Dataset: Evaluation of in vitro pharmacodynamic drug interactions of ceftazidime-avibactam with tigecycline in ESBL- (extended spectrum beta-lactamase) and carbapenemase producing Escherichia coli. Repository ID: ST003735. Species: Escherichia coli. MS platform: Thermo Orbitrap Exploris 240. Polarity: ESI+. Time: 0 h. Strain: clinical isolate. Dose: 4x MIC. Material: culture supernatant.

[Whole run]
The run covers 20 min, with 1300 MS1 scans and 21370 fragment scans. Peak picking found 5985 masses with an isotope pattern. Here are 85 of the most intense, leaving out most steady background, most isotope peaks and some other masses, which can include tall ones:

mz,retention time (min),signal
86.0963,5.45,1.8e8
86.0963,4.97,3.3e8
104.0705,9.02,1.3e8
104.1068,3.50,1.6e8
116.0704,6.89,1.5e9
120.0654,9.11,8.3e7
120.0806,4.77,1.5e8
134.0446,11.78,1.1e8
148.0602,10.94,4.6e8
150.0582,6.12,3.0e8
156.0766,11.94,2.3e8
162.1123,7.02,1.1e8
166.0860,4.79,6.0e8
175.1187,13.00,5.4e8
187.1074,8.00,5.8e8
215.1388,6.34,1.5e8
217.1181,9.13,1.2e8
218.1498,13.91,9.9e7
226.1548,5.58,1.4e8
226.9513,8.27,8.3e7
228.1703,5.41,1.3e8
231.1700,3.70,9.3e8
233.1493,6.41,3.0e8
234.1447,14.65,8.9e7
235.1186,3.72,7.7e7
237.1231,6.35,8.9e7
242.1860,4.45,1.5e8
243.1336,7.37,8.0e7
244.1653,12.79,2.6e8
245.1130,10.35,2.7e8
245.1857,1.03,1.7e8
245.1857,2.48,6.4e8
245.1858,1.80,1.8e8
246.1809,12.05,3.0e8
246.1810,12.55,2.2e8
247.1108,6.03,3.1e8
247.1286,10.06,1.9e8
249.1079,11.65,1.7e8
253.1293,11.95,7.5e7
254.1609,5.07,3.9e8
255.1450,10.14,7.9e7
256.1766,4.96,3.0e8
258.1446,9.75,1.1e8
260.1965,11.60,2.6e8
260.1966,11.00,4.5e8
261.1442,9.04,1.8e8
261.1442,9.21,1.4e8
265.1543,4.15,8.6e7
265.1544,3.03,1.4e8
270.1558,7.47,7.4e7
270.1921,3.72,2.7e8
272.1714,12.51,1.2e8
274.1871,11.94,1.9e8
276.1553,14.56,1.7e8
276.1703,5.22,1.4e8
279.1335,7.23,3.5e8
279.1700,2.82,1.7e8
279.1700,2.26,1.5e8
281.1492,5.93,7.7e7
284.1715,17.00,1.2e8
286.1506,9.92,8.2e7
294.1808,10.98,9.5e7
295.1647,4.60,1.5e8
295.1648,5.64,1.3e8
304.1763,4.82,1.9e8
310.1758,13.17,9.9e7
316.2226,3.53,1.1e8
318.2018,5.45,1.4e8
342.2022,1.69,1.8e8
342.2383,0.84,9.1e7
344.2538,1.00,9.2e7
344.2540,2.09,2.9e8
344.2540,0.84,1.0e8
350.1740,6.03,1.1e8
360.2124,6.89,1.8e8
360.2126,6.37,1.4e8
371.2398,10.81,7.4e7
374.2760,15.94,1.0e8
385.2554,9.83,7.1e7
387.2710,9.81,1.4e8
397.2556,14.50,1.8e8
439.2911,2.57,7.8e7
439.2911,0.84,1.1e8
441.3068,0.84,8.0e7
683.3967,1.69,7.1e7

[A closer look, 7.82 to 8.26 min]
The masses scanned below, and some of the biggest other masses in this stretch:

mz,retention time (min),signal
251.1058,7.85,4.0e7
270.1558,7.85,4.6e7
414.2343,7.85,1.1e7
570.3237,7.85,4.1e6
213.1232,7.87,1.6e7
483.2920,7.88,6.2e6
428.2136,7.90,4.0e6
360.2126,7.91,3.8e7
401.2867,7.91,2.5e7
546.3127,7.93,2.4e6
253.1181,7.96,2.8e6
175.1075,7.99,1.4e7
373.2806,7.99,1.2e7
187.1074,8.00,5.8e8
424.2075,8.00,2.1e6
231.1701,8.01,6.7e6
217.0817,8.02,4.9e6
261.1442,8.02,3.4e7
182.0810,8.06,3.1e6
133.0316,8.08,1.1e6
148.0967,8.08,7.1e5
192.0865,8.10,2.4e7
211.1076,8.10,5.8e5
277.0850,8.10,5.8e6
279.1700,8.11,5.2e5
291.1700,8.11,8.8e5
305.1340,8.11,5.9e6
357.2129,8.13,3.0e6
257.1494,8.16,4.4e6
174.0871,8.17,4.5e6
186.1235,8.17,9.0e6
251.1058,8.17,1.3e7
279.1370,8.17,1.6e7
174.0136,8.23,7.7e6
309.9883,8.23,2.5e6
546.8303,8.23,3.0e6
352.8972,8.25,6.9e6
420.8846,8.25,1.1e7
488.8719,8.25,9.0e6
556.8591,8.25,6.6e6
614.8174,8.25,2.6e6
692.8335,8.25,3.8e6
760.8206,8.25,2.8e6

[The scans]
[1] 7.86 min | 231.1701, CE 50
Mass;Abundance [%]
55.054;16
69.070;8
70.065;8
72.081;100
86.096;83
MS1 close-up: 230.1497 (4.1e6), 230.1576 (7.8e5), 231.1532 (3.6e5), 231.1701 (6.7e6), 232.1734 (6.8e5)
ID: [M+H]+ of ValylIsoleucine (C11H22N2O3); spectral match. CCC(C)C(NC(=O)C(N)C(C)C)C(=O)O Regioisomers cannot be ruled out by MS2. Belongs to Organic acids and derivatives > Carboxylic acids and derivatives.
Assigned peaks: m/z 86.096 C5H12N+; m/z 72.081 C4H10N+; m/z 70.065 C4H8N+; m/z 55.054 C4H7+

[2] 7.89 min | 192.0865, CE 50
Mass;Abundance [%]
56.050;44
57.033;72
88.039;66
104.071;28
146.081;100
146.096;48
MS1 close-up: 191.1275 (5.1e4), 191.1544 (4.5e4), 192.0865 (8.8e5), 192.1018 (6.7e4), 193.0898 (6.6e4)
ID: Ion C7H14NO5+, likely [M+H]+ of C7H13NO5; structure open. Class: Carboxylic acids and derivatives.
Assigned peaks: m/z 146.081 C6H12NO3+ (loss of CH2O2); m/z 104.071 C4H10NO2+ (loss of C3H4O3); m/z 88.039 C3H6NO2+; m/z 57.033 C3H5O+; m/z 56.050 C3H6N+
Possible structures for C7H13NO5 [M+H]+ (probability): CC(NC(C(=O)O)C(C)O)C(=O)O: 0.15; CC(CO)NC(CC(=O)O)C(=O)O: 0.08; something else: 0.77

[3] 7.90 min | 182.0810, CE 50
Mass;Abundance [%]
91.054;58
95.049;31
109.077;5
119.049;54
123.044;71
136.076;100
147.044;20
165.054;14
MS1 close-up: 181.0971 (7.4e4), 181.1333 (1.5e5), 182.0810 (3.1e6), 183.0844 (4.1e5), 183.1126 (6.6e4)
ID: C9H11NO3, seen as [M+H]+. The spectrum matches Tyrosine, Oc1ccc(CC(N)C(=O)O)cc1 (MSI level 2). Class: Carboxylic acids and derivatives.
Assigned peaks: m/z 165.054 C9H9O3+ (loss of NH3); m/z 147.044 C9H7O2+ (loss of H2O + NH3); m/z 136.076 C8H10NO+ (loss of CH2O2); m/z 123.044 C7H7O2+ (loss of C2H5NO); m/z 119.049 C8H7O+ (loss of CH5NO2); m/z 95.049 C6H7O+ (loss of C3H5NO2); m/z 91.054 C7H7+ (loss of C2H5NO3)

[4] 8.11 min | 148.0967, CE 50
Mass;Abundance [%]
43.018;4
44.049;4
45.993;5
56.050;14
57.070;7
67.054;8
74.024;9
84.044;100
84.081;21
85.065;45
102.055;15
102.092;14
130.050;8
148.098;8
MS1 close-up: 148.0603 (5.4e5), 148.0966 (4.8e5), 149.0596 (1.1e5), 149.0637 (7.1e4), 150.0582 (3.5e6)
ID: Ion formula C6H14NO3+; adduct and structure open. Class: Carboxylic acids and derivatives.
Assigned peaks: m/z 148.098 C6H14NO3+ (precursor); m/z 102.092 C5H12NO+ (loss of CH2O2); m/z 102.055 C4H8NO2+ (loss of C2H6O); m/z 85.065 C5H9O+ (loss of CH5NO2); m/z 84.081 C5H10N+ (loss of CH2O2 + H2O); m/z 84.044 C4H6NO+; m/z 74.024 C2H4NO2+ (loss of C4H10O); m/z 67.054 C5H7+; m/z 57.070 C4H9+ (loss of C2H5NO3); m/z 56.050 C3H6N+ (loss of C3H8O3); m/z 44.049 C2H6N+; m/z 43.018 C2H3O+

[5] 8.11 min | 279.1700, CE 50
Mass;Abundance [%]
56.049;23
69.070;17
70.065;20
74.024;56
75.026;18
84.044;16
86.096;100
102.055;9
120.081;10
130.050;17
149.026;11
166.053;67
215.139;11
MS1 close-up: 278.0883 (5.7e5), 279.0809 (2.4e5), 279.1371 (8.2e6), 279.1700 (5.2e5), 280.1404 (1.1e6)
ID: Ion formula C15H23N2O3+; adduct and structure open. Class: Carboxylic acids and derivatives.
Assigned peaks: m/z 215.139 C10H19N2O3+ (loss of C5H4); m/z 130.050 C5H8NO3+; m/z 120.081 C8H10N+; m/z 102.055 C4H8NO2+; m/z 86.096 C5H12N+; m/z 84.044 C4H6NO+; m/z 74.024 C2H4NO2+; m/z 70.065 C4H8N+; m/z 69.070 C5H9+; m/z 56.049 C3H6N+
Possible structures for C15H22N2O3 [M+H]+ (probability): H-Ile-Phe, CCC(C)C(N)C(=O)NC(Cc1ccccc1)C(=O)O: 0.06; H-Leu-Phe-OH, CC(C)CC(N)C(=O)NC(Cc1ccccc1)C(=O)O: 0.04; something else: 0.90

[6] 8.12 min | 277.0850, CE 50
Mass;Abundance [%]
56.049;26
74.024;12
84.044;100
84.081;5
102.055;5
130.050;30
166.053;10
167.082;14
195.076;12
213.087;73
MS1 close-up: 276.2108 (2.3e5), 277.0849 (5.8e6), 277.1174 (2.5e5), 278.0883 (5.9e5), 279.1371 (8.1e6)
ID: Ion formula C10H17N2O5S+; adduct and structure open. Class: Carboxylic acids and derivatives.
Assigned peaks: m/z 213.087 C9H13N2O4+ (loss of CH4OS); m/z 195.076 C9H11N2O3+; m/z 167.082 C8H11N2O2+; m/z 166.053 C5H12NO3S+; m/z 130.050 C5H8NO3+; m/z 102.055 C4H8NO2+; m/z 84.081 C5H10N+; m/z 84.044 C4H6NO+; m/z 74.024 C2H4NO2+; m/z 56.049 C3H6N+

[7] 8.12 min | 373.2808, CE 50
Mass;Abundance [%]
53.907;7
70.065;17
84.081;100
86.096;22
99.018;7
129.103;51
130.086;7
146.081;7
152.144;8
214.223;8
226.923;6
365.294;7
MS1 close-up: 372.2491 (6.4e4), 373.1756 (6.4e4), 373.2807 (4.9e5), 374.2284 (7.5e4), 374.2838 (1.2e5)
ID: Tentatively Leu-Lys-Leu, CC(C)CC(N)C(=O)NC(CCCCN)C(=O)NC(CC(C)C)C(=O)O or a related isomer (C18H36N4O4, [M+H]+). Class: Polypeptides.
Assigned peaks: m/z 152.144 C10H18N+; m/z 146.081 C6H12NO3+; m/z 130.086 C6H12NO2+; m/z 129.103 C6H13N2O+; m/z 86.096 C5H12N+; m/z 84.081 C5H10N+; m/z 70.065 C4H8N+

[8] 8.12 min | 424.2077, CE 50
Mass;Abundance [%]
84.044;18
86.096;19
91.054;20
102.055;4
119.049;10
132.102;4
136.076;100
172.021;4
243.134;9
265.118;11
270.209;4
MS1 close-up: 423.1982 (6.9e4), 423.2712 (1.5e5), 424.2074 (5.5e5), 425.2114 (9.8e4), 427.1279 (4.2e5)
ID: Tentatively Tyr-Ile-Glu, CCC(C)C(NC(=O)C(N)Cc1ccc(O)cc1)C(=O)NC(CCC(=O)O)C(=O)O or a related isomer (C20H29N3O7, [M+H]+). Class: Polypeptides.
Assigned peaks: m/z 265.118 C13H17N2O4+; m/z 243.134 C11H19N2O4+; m/z 136.076 C8H10NO+; m/z 132.102 C6H14NO2+; m/z 119.049 C8H7O+; m/z 102.055 C4H8NO2+; m/z 91.054 C7H7+; m/z 86.096 C5H12N+; m/z 84.044 C4H6NO+

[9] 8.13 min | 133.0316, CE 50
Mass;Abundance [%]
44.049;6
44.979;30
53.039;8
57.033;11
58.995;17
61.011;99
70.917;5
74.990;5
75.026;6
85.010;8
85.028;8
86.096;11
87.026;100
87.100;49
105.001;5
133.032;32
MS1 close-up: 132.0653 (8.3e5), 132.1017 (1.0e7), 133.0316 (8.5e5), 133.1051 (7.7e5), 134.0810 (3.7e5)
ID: Precursor loses CH2O2 to 87.026. Small ions: 85.028 C4H5O2+, 57.033 C3H5O+, 53.039 C4H5+. The spectrum may be mixed.

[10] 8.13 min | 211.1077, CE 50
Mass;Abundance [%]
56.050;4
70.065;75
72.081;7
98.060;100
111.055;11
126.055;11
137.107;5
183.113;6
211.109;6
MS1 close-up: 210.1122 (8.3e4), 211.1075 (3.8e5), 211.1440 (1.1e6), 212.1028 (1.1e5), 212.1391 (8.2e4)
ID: Ion formula C10H15N2O3+; adduct and structure open.
Assigned peaks: m/z 211.109 C10H15N2O3+ (precursor); m/z 183.113 C9H15N2O2+ (loss of CO); m/z 137.107 C8H13N2+ (loss of C2H2O3); m/z 126.055 C6H8NO2+ (loss of C4H7NO); m/z 111.055 C5H7N2O+; m/z 98.060 C5H8NO+; m/z 72.081 C4H10N+; m/z 70.065 C4H8N+; m/z 56.050 C3H6N+
Possible structures for C10H14N2O3 [M+H]+ (probability): Cyclic-Pro-hyp, O=C1C2CC(O)CN2C(=O)C2CCCN12: 0.10; something else: 0.90

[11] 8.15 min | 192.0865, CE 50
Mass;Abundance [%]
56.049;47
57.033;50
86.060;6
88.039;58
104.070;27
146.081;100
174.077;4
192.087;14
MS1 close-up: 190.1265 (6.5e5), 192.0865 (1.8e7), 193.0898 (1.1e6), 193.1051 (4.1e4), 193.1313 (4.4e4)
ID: Ion C7H14NO5+, likely [M+H]+ of C7H13NO5; structure open. Class: Carboxylic acids and derivatives.
Assigned peaks: m/z 192.087 C7H14NO5+ (precursor); m/z 174.077 C7H12NO4+ (loss of H2O); m/z 146.081 C6H12NO3+ (loss of CH2O2); m/z 104.070 C4H10NO2+ (loss of C3H4O3); m/z 88.039 C3H6NO2+; m/z 86.060 C4H8NO+; m/z 57.033 C3H5O+; m/z 56.049 C3H6N+
Possible structures for C7H13NO5 [M+H]+ (probability): CC1(C(=O)O)NC(CO)(CO)CO1: 0.34; something else: 0.66

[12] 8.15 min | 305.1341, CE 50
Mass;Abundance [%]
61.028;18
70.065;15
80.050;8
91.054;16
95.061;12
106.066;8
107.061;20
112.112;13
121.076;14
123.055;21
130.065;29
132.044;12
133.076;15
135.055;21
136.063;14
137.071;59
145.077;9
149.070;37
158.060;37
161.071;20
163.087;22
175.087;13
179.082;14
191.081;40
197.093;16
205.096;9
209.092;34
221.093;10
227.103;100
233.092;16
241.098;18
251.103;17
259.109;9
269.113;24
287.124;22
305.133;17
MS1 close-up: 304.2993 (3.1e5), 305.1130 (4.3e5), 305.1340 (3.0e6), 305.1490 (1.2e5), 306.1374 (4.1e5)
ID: [M+H]+ of C12H20N2O7; probably Deoxyfructosazine, OCC(O)C(O)Cc1cnc(C(O)C(O)C(O)CO)cn1 or a near isomer. Class: Diazines.
Assigned peaks: m/z 305.133 C12H21N2O7+ (precursor); m/z 287.124 C12H19N2O6+ (loss of H2O); m/z 269.113 C12H17N2O5+ (loss of 2 H2O); m/z 251.103 C12H15N2O4+ (loss of 3 H2O); m/z 233.092 C12H13N2O3+; m/z 227.103 C10H15N2O4+ (loss of C2H6O3); m/z 221.093 C11H13N2O3+; m/z 209.092 C10H13N2O3+; m/z 205.096 C11H13N2O2+; m/z 197.093 C9H13N2O3+; m/z 191.081 C10H11N2O2+; m/z 179.082 C9H11N2O2+; m/z 175.087 C10H11N2O+; m/z 163.087 C9H11N2O+; m/z 161.071 C9H9N2O+; m/z 158.060 C10H8NO+; m/z 149.070 C8H9N2O+; m/z 145.077 C9H9N2+; m/z 137.071 C7H9N2O+; m/z 136.063 C7H8N2O+•; m/z 135.055 C7H7N2O+; m/z 133.076 C8H9N2+; m/z 132.044 C8H6NO+; m/z 130.065 C9H8N+; m/z 123.055 C6H7N2O+; m/z 121.076 C7H9N2+; m/z 112.112 C7H14N+; m/z 107.061 C6H7N2+; m/z 106.066 C7H8N+; m/z 95.061 C5H7N2+; m/z 91.054 C7H7+; m/z 80.050 C5H6N+; m/z 70.065 C4H8N+; m/z 61.028 C2H5O2+
Possible structures for C12H20N2O7 [M+H]+ (probability): Deoxyfructosazine, OCC(O)C(O)Cc1cnc(C(O)C(O)C(O)CO)cn1: 0.30; OCC(O)C(O)Cc1cncc(C(O)C(O)C(O)CO)n1: 0.11; something else: 0.59

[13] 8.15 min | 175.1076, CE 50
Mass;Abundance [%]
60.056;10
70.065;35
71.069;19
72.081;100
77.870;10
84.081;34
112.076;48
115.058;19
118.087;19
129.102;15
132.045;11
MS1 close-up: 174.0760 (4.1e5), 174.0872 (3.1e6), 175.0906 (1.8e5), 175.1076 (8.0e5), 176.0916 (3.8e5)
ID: Tentatively Gly-Val, CC(C)C(NC(=O)CN)C(=O)O or a related isomer (C7H14N2O3, [M+H]+). Class: Carboxylic acids and derivatives.
Assigned peaks: m/z 129.102 C6H13N2O+ (loss of CH2O2); m/z 118.087 C5H12NO2+ (loss of C2H3NO); m/z 112.076 C6H10NO+ (loss of CH5NO2); m/z 84.081 C5H10N+ (loss of C2H5NO3); m/z 72.081 C4H10N+; m/z 70.065 C4H8N+

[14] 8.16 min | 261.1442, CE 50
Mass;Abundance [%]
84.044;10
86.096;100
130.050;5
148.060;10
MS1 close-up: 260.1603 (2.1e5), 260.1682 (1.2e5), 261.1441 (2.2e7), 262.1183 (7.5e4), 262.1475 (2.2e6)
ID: [M+H]+ of C11H20N2O5; probably Leu-Glu, CC(C)CC(N)C(=O)NC(CCC(=O)O)C(=O)O or a near isomer. Class: Carboxylic acids and derivatives.
Assigned peaks: m/z 148.060 C5H10NO4+; m/z 130.050 C5H8NO3+; m/z 86.096 C5H12N+; m/z 84.044 C4H6NO+

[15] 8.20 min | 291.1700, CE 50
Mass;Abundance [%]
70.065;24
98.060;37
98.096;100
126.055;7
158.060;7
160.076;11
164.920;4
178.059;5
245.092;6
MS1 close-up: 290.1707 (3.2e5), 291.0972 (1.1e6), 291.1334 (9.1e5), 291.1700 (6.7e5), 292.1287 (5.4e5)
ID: Ion C16H23N2O3+, likely [M+H]+ of C16H22N2O3; structure open.
Assigned peaks: m/z 160.076 C10H10NO+; m/z 158.060 C10H8NO+; m/z 126.055 C6H8NO2+; m/z 98.096 C6H12N+; m/z 98.060 C5H8NO+; m/z 70.065 C4H8N+
Possible structures for C16H22N2O3 [M+H]+ (probability): ethyl piperidinoacetylaminobenzoate, CCOC(=O)c1ccc(NC(=O)CN2CCCCC2)cc1: 0.40; CN1CCCCC1C(=O)NC(Cc1ccccc1)C(=O)O: 0.26; something else: 0.34

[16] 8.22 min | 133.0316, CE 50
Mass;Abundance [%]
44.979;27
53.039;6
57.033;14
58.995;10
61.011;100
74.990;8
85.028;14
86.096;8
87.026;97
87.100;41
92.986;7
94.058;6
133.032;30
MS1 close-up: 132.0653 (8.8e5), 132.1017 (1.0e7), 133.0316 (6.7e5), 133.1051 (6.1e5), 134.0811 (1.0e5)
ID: Ion C5H9O2S+, likely [M+H]+ of C5H8O2S; structure open. The spectrum may be mixed.
Assigned peaks: m/z 133.032 C5H9O2S+ (precursor); m/z 87.026 C4H7S+ (loss of CH2O2); m/z 85.028 C4H5O2+ (loss of CH4S); m/z 74.990 C2H3OS+ (loss of C3H6O); m/z 61.011 C2H5S+ (loss of C3H4O2); m/z 58.995 C2H3S+ (loss of C3H6O2); m/z 57.033 C3H5O+ (loss of C2H4OS); m/z 53.039 C4H5+ (loss of CH4O2S); m/z 44.979 CHS+ (loss of C4H8O2)
Possible structures for C5H8O2S [M+H]+ (probability): 3-methylsulfanyloxolan-2-one, CSC1CCOC1=O: 0.19; something else: 0.81

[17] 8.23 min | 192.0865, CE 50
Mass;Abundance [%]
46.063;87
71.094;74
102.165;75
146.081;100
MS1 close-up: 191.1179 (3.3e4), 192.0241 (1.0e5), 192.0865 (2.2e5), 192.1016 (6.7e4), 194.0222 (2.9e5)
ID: Ion C7H14NO5+, likely [M+H]+ of C7H13NO5; structure open. Some main peaks are unassigned, so the spectrum may be mixed.

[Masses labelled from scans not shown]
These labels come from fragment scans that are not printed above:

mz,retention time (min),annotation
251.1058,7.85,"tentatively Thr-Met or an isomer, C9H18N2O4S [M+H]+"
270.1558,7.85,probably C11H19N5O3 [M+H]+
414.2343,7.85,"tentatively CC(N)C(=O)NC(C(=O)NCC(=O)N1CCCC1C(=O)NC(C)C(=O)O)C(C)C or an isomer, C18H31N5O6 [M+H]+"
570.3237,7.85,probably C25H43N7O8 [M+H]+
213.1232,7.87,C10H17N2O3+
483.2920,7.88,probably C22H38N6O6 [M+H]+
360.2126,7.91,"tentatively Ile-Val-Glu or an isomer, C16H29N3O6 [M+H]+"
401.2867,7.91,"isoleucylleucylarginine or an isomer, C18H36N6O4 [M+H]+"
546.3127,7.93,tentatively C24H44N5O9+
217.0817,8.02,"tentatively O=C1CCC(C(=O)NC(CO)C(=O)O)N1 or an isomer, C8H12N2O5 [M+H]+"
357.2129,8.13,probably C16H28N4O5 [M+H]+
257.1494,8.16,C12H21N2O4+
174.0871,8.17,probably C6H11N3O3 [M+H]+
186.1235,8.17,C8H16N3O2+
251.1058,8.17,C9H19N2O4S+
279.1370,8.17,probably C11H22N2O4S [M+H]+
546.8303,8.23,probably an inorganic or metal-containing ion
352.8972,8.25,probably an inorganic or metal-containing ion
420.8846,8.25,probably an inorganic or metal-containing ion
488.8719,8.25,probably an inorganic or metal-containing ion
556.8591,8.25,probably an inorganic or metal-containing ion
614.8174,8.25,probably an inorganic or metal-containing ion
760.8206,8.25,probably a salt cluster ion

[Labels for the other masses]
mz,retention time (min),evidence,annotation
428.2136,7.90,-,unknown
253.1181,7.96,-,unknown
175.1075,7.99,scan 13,"tentatively Gly-Val or an isomer, C7H14N2O3 [M+H]+"
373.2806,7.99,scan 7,"tentatively Leu-Lys-Leu or an isomer, C18H36N4O4 [M+H]+"
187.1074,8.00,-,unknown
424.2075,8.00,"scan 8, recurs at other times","tentatively Tyr-Ile-Glu or an isomer, C20H29N3O7 [M+H]+ (perhaps background, or a peak's tail)"
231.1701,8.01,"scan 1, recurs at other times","putatively ValylIsoleucine or an isomer, C11H22N2O3 [M+H]+ (perhaps background, or a peak's tail)"
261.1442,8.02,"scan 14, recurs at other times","likely Leu-Glu or an isomer, C11H20N2O5 [M+H]+ (perhaps background, or a peak's tail)"
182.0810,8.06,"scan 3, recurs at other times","putatively Tyrosine, C9H11NO3 [M+H]+ (perhaps background, or a peak's tail)"
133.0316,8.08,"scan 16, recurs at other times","probably C5H8O2S [M+H]+ (the spectrum may be mixed) (perhaps background, or a peak's tail)"
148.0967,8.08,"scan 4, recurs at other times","C6H14NO3+ (perhaps background, or a peak's tail)"
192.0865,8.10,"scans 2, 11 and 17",probably C7H13NO5 [M+H]+
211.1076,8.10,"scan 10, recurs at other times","C10H15N2O3+ (perhaps background, or a peak's tail)"
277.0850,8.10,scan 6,C10H17N2O5S+
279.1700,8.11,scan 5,C15H23N2O3+
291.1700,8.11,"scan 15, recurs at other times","probably C16H22N2O3 [M+H]+ (perhaps background, or a peak's tail)"
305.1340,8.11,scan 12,"likely Deoxyfructosazine or an isomer, C12H20N2O7 [M+H]+"
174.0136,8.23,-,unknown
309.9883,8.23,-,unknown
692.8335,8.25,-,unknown